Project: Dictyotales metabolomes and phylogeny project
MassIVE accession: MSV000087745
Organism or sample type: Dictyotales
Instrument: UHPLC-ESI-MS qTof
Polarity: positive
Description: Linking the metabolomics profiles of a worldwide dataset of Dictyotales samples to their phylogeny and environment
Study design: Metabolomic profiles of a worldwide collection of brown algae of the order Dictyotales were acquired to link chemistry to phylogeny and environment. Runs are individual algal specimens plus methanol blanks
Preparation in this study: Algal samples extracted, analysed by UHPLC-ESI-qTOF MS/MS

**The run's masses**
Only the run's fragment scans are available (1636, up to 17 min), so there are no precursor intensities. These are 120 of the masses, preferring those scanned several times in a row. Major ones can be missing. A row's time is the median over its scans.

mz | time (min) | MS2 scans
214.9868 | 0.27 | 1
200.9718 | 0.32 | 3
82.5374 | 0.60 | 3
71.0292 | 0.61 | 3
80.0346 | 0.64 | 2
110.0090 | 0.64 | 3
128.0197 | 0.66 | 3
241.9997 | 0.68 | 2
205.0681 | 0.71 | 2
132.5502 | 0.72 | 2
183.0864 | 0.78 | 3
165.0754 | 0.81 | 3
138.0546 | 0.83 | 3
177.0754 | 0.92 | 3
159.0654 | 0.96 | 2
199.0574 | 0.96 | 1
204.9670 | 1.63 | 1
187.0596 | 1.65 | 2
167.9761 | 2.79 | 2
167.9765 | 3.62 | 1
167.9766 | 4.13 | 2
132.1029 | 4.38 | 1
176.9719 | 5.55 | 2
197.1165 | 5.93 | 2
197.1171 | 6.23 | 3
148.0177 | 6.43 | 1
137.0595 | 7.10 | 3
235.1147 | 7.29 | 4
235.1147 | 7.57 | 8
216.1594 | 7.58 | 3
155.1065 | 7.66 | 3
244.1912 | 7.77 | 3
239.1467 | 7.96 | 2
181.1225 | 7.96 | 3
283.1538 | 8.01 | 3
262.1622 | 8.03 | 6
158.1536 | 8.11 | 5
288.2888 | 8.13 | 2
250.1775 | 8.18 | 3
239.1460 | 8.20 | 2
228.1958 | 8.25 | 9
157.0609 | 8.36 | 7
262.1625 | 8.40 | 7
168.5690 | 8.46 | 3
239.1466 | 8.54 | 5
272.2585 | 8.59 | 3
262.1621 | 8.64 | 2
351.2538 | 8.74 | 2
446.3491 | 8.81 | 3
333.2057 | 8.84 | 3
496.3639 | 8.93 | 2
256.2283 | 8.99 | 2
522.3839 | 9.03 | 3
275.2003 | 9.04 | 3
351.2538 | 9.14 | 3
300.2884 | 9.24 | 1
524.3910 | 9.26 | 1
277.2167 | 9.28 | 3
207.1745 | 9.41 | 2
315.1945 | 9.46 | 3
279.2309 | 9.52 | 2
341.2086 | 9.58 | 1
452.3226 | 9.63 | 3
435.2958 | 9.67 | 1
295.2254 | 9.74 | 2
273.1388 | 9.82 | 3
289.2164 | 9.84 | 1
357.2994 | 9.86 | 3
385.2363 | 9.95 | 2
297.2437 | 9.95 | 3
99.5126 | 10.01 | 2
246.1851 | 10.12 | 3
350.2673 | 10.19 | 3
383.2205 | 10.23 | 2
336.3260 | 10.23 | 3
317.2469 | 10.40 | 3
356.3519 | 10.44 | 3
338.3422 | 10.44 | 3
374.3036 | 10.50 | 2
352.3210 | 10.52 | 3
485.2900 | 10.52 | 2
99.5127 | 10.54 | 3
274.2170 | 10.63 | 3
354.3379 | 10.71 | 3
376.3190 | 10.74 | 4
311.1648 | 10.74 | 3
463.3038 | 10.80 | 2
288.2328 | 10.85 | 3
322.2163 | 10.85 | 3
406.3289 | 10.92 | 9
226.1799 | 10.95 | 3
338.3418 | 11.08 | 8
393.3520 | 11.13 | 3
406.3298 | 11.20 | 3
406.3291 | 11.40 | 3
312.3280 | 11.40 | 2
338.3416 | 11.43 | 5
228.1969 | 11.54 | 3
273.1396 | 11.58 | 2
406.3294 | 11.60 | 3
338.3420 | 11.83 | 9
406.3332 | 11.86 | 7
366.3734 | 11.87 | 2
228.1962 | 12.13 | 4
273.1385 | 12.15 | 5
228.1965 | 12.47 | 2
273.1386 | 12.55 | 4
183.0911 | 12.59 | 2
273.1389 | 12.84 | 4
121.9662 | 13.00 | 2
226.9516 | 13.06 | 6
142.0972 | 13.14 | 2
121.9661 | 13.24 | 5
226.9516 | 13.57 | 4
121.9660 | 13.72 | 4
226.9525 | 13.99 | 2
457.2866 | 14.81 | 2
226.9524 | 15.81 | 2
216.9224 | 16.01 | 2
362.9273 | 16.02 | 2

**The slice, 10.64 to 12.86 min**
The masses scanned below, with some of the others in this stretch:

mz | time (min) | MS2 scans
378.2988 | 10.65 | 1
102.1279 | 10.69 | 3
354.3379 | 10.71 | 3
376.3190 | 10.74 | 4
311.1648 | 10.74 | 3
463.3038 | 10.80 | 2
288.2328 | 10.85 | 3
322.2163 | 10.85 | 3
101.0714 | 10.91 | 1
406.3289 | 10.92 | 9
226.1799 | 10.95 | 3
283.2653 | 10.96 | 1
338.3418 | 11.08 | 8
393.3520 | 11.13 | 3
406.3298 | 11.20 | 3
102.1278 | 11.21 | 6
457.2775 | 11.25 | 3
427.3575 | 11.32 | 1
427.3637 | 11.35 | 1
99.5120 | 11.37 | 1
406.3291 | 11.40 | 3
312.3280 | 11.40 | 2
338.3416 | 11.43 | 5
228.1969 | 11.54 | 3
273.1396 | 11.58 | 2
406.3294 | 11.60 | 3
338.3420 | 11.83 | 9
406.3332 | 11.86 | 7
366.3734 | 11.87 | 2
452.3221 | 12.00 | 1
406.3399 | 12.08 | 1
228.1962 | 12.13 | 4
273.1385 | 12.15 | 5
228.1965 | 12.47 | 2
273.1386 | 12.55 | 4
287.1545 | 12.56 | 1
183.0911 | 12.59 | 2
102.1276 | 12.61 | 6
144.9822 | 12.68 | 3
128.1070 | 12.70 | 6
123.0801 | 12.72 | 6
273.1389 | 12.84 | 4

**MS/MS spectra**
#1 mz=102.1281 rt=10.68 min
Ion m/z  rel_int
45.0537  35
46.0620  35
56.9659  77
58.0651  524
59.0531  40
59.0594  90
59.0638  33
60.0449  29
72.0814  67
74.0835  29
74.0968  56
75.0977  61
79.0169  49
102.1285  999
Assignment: Likely formula C6H15N ([M+H]+, ion C6H16N+). A better scan would help confirm this.
Candidates for C6H15N [M+H]+, with the chance of each:
- hexylamine, CCCCCCN (39%)
- Triethylamine, CCN(CC)CC (18%)
- methanidyl(pentan-2-yl)azanium, [CH2-][NH2+]C(C)CCC (11%)
- not listed (32%)
Peak assignments:
- 58.0651 = C3H8N+ loss of C3H8
- 72.0814 = C4H10N+ loss of C2H6
- 74.0968 = C4H12N+ loss of C2H4
- 102.1285 = precursor

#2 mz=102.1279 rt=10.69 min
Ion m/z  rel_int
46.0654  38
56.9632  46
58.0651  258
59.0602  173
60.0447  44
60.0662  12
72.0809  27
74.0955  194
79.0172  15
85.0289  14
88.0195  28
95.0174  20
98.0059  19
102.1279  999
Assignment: [M+H]+ of C6H15N; best candidate, uncertain: Triethylamine, CCN(CC)CC. A better scan would help confirm this.
Candidates for C6H15N [M+H]+, with the chance of each:
- Triethylamine, CCN(CC)CC (60%)
- not listed (40%)
Peak assignments:
- 46.0654 = C2H8N+ loss of C4H8
- 58.0651 = C3H8N+ loss of C3H8
- 72.0809 = C4H10N+ loss of C2H6
- 74.0955 = C4H12N+ loss of C2H4
- 102.1279 = precursor

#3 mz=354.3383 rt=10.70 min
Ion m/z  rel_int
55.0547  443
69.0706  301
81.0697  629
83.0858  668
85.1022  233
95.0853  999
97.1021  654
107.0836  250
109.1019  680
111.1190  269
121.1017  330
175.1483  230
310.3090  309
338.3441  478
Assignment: Ion formula C22H44NO2+; adduct and structure open. A better scan would help confirm this.
Peak assignments:
- 55.0547 = C4H7+
- 69.0706 = C5H9+
- 81.0697 = C6H9+
- 83.0858 = C6H11+
- 85.1022 = C6H13+
- 95.0853 = C7H11+
- 97.1021 = C7H13+
- 109.1019 = C8H13+
- 121.1017 = C9H13+
- 175.1483 = C13H19+
- 310.3090 = C20H40NO+ loss of C2H4O

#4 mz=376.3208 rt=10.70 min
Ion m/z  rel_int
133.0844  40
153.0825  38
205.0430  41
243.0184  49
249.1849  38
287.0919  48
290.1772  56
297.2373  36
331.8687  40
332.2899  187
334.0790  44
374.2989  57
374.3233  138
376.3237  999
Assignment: No annotation.

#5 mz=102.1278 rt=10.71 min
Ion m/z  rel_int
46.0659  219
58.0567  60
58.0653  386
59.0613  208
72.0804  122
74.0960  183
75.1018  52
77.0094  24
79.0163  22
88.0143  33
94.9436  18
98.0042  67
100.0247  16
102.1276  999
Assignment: [M+H]+ of C6H15N; best candidate, uncertain: Triethylamine, CCN(CC)CC. A better scan would help confirm this.
Candidates for C6H15N [M+H]+, with the chance of each:
- Triethylamine, CCN(CC)CC (61%)
- not listed (39%)
Peak assignments:
- 46.0659 = C2H8N+ loss of C4H8
- 58.0653 = C3H8N+ loss of C3H8
- 72.0804 = C4H10N+ loss of C2H6
- 74.0960 = C4H12N+ loss of C2H4
- 102.1276 = precursor

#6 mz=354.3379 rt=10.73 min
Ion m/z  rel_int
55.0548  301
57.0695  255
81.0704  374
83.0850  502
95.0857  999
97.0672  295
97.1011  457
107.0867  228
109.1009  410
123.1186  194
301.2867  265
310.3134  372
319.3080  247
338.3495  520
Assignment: Ion formula C22H44NO2+; adduct and structure open. A better scan would help confirm this.
Peak assignments:
- 55.0548 = C4H7+
- 57.0695 = C4H9+
- 81.0704 = C6H9+
- 83.0850 = C6H11+
- 95.0857 = C7H11+
- 97.1011 = C7H13+
- 109.1009 = C8H13+

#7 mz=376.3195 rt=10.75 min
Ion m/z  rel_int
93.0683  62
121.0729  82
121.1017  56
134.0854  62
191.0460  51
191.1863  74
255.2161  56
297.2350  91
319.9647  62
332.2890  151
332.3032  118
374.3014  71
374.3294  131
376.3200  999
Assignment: Best ion formula, uncertain: C22H43NNaO2+. Another ion of the same compound would help confirm this.

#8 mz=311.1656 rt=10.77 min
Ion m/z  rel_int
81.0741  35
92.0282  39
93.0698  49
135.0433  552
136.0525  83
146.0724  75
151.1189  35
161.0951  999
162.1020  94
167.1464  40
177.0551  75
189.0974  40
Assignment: Ion formula C20H23O3+; adduct and structure open. A better scan would help confirm this.

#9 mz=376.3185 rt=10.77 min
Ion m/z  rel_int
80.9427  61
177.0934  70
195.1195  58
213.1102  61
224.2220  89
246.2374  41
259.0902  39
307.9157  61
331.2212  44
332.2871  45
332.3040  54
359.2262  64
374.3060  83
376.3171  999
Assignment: Best ion formula, uncertain: C22H43NNaO2+. Another ion of the same compound would help confirm this.

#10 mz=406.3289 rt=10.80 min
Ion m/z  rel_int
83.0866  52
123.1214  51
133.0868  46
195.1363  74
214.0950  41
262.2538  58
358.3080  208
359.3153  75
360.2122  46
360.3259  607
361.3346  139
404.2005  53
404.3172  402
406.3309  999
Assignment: Best ion formula, uncertain: C25H44NO3+. A better scan would help confirm this.

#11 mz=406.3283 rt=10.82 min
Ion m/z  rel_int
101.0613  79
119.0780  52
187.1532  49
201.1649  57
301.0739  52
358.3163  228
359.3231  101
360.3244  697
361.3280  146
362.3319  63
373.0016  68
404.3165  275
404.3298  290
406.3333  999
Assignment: Best ion formula, uncertain: C25H44NO3+. A better scan would help confirm this.

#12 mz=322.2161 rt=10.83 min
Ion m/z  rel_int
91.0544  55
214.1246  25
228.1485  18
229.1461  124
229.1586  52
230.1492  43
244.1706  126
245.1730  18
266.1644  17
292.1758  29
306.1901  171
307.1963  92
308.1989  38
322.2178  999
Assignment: Best ion formula, uncertain: C22H28NO+.

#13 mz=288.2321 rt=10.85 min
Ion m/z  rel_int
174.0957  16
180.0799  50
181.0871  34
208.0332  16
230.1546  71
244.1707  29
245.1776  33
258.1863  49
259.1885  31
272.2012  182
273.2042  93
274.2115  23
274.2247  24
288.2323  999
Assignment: Best ion formula, uncertain: C19H30NO+.
Peak assignments:
- 230.1546 = C15H20NO+ loss of C4H10
- 244.1707 = C16H22NO+ loss of C3H8
- 245.1776 = C16H23NO+•
- 258.1863 = C17H24NO+ loss of C2H6
- 272.2012 = C18H26NO+ loss of CH4
- 288.2323 = precursor

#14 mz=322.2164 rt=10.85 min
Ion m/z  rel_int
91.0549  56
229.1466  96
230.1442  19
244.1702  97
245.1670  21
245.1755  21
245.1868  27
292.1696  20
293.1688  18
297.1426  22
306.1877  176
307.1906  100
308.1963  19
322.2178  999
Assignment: Losses from the precursor: C6H6 to 244.1702. Low-mass fragments fit 91.0549 C7H7+. Possible markers: 91.0549 (benzyl or tropylium).

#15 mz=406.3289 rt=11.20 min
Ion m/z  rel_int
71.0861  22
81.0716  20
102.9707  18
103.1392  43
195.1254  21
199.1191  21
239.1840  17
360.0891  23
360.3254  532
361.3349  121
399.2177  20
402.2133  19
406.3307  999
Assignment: Ion formula C25H44NO3+; adduct and structure open. A better scan would help confirm this.
Peak assignments:
- 71.0861 = C5H11+
- 360.3254 = C24H42NO+ loss of CH2O2
- 361.3349 = C24H43NO+•
- 406.3307 = precursor

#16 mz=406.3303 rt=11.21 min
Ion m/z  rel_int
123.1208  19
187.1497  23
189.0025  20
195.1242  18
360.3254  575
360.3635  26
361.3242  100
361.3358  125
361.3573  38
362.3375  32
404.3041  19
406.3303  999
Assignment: Ion formula C25H44NO3+; adduct and structure open. A better scan would help confirm this.
Peak assignments:
- 360.3254 = C24H42NO+ loss of CH2O2
- 361.3358 = C24H43NO+•
- 406.3303 = precursor

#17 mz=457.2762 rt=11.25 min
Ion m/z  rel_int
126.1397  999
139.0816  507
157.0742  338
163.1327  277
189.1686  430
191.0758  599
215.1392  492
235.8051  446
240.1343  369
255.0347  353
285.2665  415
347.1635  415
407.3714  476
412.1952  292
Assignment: Low-mass fragments fit 163.1327 C8H19O3+.

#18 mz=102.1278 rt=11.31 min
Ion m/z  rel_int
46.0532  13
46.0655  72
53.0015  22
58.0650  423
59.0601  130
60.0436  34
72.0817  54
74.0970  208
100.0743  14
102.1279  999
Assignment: Likely Triethylamine, CCN(CC)CC (C6H15N, [M+H]+). Likely class: Organonitrogen compounds.
Candidates for C6H15N [M+H]+, with the chance of each:
- Triethylamine, CCN(CC)CC (82%)
- not listed (18%)
Peak assignments:
- 46.0655 = C2H8N+ loss of C4H8
- 58.0650 = C3H8N+ loss of C3H8
- 72.0817 = C4H10N+ loss of C2H6
- 74.0970 = C4H12N+ loss of C2H4
- 102.1279 = precursor

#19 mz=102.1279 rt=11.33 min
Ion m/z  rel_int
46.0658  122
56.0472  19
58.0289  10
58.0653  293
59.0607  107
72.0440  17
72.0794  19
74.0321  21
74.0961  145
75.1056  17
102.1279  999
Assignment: Best ion formula, uncertain: C6H16N+. This spectrum alone may not be enough to confirm it.
Candidates for C6H15N [M+H]+, with the chance of each:
- Triethylamine, CCN(CC)CC (52%)
- not listed (48%)
Peak assignments:
- 46.0658 = C2H8N+ loss of C4H8
- 58.0653 = C3H8N+ loss of C3H8
- 74.0961 = C4H12N+ loss of C2H4
- 102.1279 = precursor

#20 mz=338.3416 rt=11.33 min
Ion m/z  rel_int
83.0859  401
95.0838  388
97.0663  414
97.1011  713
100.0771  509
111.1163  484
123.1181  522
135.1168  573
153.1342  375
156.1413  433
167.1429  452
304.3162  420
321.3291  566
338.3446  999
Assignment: Low-mass fragments fit 135.1168 C10H15+, 111.1163 C8H15+, 97.1011 C7H13+, 83.0859 C6H11+.

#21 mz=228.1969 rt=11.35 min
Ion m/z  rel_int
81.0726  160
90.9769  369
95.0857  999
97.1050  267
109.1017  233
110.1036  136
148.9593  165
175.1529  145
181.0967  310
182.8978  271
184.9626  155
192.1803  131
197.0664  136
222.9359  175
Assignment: Best ion formula, uncertain: C13H26NO2+. A better scan would help confirm this. Much of the strong signal is not assigned to this ion.

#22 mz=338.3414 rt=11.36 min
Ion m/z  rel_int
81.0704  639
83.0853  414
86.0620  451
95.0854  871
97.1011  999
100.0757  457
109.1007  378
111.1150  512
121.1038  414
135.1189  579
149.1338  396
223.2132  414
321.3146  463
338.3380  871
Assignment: Tentative formulas, best first: C22H44NO+, score 0.78. The first would be C22H43NO as [M+H]+. Assuming C22H44NO+: fragment formulas: 321.3146 C22H41O+, 109.1007 C8H13+, 100.0757 C5H10NO+, 97.1011 C7H13+, 95.0854 C7H11+, 83.0853 C6H11+, 81.0704 C6H9+. Losses from the precursor: NH3 to 321.3146.

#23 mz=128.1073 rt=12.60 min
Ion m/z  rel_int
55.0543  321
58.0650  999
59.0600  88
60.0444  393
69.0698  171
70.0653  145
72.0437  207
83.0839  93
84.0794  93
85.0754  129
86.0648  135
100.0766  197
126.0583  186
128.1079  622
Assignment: Likely formula C7H13NO ([M+H]+, ion C7H14NO+).
Peak assignments:
- 55.0543 = C4H7+ loss of C3H7NO
- 58.0650 = C3H8N+ loss of C4H6O
- 60.0444 = C2H6NO+ loss of C5H8
- 69.0698 = C5H9+ loss of C2H5NO
- 70.0653 = C4H8N+ loss of C3H6O
- 72.0437 = C3H6NO+ loss of C4H8
- 100.0766 = C5H10NO+ loss of C2H4
- 128.1079 = precursor

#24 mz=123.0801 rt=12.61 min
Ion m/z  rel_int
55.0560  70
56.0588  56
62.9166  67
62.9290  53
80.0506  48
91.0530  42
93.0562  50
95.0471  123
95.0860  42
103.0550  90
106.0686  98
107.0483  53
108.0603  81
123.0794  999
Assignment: Likely formula C8H10O ([M+H]+, ion C8H11O+).

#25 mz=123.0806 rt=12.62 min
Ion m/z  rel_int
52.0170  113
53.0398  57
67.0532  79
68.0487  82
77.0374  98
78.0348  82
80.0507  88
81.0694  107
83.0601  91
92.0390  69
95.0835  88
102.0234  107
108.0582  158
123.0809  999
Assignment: Likely formula C8H10O ([M+H]+, ion C8H11O+).

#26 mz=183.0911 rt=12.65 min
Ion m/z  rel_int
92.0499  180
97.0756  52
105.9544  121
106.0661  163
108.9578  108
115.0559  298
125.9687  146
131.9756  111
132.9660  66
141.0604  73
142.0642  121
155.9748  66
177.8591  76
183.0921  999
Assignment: Ion formula C12H11N2+; adduct and structure open. A better scan would help confirm this.

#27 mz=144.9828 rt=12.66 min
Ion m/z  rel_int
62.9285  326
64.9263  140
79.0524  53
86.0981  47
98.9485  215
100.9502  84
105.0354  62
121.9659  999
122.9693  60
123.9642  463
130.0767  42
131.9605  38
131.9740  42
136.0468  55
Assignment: Likely inorganic or metal-containing ion.

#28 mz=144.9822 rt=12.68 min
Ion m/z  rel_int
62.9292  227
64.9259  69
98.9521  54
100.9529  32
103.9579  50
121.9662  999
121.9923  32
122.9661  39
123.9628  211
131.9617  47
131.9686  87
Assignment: Likely inorganic or metal-containing ion.

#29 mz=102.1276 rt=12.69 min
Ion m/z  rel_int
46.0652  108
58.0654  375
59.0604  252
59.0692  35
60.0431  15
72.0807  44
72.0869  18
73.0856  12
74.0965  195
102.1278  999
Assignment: Likely Triethylamine, CCN(CC)CC (C6H15N, [M+H]+). Likely class: Organonitrogen compounds.
Candidates for C6H15N [M+H]+, with the chance of each:
- Triethylamine, CCN(CC)CC (82%)
- not listed (18%)
Peak assignments:
- 46.0652 = C2H8N+ loss of C4H8
- 58.0654 = C3H8N+ loss of C3H8
- 72.0807 = C4H10N+ loss of C2H6
- 74.0965 = C4H12N+ loss of C2H4
- 102.1278 = precursor

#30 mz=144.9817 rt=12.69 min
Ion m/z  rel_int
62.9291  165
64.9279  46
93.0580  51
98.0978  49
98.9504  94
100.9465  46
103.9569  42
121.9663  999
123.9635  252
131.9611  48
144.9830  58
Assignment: Likely inorganic or metal-containing ion.

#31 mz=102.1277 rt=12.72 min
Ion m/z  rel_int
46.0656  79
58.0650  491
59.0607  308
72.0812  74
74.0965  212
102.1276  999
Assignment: Likely Triethylamine, CCN(CC)CC (C6H15N, [M+H]+). Likely class: Organonitrogen compounds.
Candidates for C6H15N [M+H]+, with the chance of each:
- Triethylamine, CCN(CC)CC (82%)
- not listed (18%)
Peak assignments:
- 46.0656 = C2H8N+ loss of C4H8
- 58.0650 = C3H8N+ loss of C3H8
- 72.0812 = C4H10N+ loss of C2H6
- 74.0965 = C4H12N+ loss of C2H4
- 102.1276 = precursor

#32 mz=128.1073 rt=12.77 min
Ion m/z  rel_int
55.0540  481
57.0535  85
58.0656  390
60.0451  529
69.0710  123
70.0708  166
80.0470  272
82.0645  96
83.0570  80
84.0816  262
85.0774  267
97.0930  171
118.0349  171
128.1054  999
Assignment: Best ion formula, uncertain: C7H14NO+.
Peak assignments:
- 55.0540 = C4H7+ loss of C3H7NO
- 58.0656 = C3H8N+ loss of C4H6O
- 60.0451 = C2H6NO+ loss of C5H8
- 82.0645 = C5H8N+ loss of C2H6O
- 84.0816 = C5H10N+ loss of C2H4O

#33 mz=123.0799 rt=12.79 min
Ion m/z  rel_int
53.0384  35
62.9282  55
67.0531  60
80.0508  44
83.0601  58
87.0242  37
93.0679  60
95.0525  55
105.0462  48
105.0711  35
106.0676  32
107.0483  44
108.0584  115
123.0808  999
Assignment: Ion formula C8H11O+; adduct and structure open.

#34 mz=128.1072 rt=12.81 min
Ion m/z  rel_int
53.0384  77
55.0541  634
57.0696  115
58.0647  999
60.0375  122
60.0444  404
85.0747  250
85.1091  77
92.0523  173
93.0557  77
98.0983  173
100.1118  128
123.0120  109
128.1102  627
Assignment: Likely formula C7H13NO ([M+H]+, ion C7H14NO+).
Peak assignments:
- 53.0384 = C4H5+ loss of C3H9NO
- 55.0541 = C4H7+ loss of C3H7NO
- 57.0696 = C4H9+ loss of C3H5NO
- 58.0647 = C3H8N+ loss of C4H6O
- 60.0444 = C2H6NO+ loss of C5H8
- 100.1118 = C6H14N+ loss of CO

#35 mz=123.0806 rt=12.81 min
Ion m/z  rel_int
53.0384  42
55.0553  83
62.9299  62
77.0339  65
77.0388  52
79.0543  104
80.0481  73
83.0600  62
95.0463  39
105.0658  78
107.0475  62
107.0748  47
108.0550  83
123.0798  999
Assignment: Likely formula C8H10O ([M+H]+, ion C8H11O+).

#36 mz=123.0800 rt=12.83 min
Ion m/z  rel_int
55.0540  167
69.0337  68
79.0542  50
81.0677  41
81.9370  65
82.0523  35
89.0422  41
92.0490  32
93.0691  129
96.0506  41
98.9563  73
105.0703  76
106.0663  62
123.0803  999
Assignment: Likely formula C8H10O ([M+H]+, ion C8H11O+).
Candidates for C8H10O [M+H]+, with the chance of each:
- 3-methylbicyclo[3.2.0]hept-3-en-6-one, CC1=CC2C(=O)CC2C1 (5%)
- 6,6-dimethylbicyclo[2.2.0]hex-4-en-2-one, CC1(C)C=C2CC(=O)C21 (5%)
- 2-cyclobutylidenecyclobutan-1-one, O=C1CCC1=C1CCC1 (4%)
- not listed (86%)
Peak assignments:
- 55.0540 = C4H7+ loss of C4H4O
- 69.0337 = C4H5O+ loss of C4H6
- 79.0542 = C6H7+ loss of C2H4O
- 93.0691 = C7H9+ loss of CH2O
- 105.0703 = C8H9+ loss of H2O
- 123.0803 = precursor

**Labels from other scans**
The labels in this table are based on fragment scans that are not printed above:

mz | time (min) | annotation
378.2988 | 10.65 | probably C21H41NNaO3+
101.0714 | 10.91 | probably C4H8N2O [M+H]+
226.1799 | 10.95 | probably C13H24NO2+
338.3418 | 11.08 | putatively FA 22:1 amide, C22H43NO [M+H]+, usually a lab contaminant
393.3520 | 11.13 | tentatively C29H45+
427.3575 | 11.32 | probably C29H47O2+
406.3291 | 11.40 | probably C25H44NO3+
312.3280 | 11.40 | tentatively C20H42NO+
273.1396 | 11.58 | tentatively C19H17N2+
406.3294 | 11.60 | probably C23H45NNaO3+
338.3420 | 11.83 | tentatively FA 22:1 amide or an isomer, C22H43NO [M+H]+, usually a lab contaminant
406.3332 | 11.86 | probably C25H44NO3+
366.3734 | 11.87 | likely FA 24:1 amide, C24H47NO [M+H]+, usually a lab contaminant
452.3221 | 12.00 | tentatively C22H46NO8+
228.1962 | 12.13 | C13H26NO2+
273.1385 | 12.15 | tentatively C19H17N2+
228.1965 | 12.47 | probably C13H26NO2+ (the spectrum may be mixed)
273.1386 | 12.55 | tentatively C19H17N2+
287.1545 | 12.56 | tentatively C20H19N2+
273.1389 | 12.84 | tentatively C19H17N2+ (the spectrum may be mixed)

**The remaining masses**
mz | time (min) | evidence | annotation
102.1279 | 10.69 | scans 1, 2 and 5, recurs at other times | tentatively Triethylamine, C6H15N [M+H]+, usually a lab contaminant (perhaps background, or a peak's tail)
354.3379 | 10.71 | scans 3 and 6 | probably C22H44NO2+
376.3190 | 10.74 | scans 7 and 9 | tentatively C22H43NNaO2+
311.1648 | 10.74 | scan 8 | probably C20H23O3+
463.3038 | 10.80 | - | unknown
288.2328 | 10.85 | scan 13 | tentatively C19H30NO+
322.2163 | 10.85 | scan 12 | tentatively C22H28NO+
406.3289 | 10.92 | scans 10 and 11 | tentatively C25H44NO3+
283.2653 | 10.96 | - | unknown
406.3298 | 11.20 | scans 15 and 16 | probably C25H44NO3+
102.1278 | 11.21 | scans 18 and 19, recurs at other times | likely Triethylamine, C6H15N [M+H]+, usually a lab contaminant (perhaps background, or a peak's tail)
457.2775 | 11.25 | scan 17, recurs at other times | unknown (perhaps background, or a peak's tail)
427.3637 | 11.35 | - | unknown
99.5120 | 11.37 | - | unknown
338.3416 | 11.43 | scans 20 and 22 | unknown
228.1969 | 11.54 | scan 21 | tentatively C13H26NO2+ (the spectrum may be mixed)
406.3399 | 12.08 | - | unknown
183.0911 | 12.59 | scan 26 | probably C12H11N2+
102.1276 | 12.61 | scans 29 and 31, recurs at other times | likely Triethylamine, C6H15N [M+H]+, usually a lab contaminant (perhaps background, or a peak's tail)
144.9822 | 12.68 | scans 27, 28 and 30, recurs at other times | probably an inorganic or metal-containing ion (perhaps background, or a peak's tail)
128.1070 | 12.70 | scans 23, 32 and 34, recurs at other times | probably C7H13NO [M+H]+ (perhaps background, or a peak's tail)
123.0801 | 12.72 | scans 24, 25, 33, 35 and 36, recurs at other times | probably C8H10O [M+H]+ (perhaps background, or a peak's tail)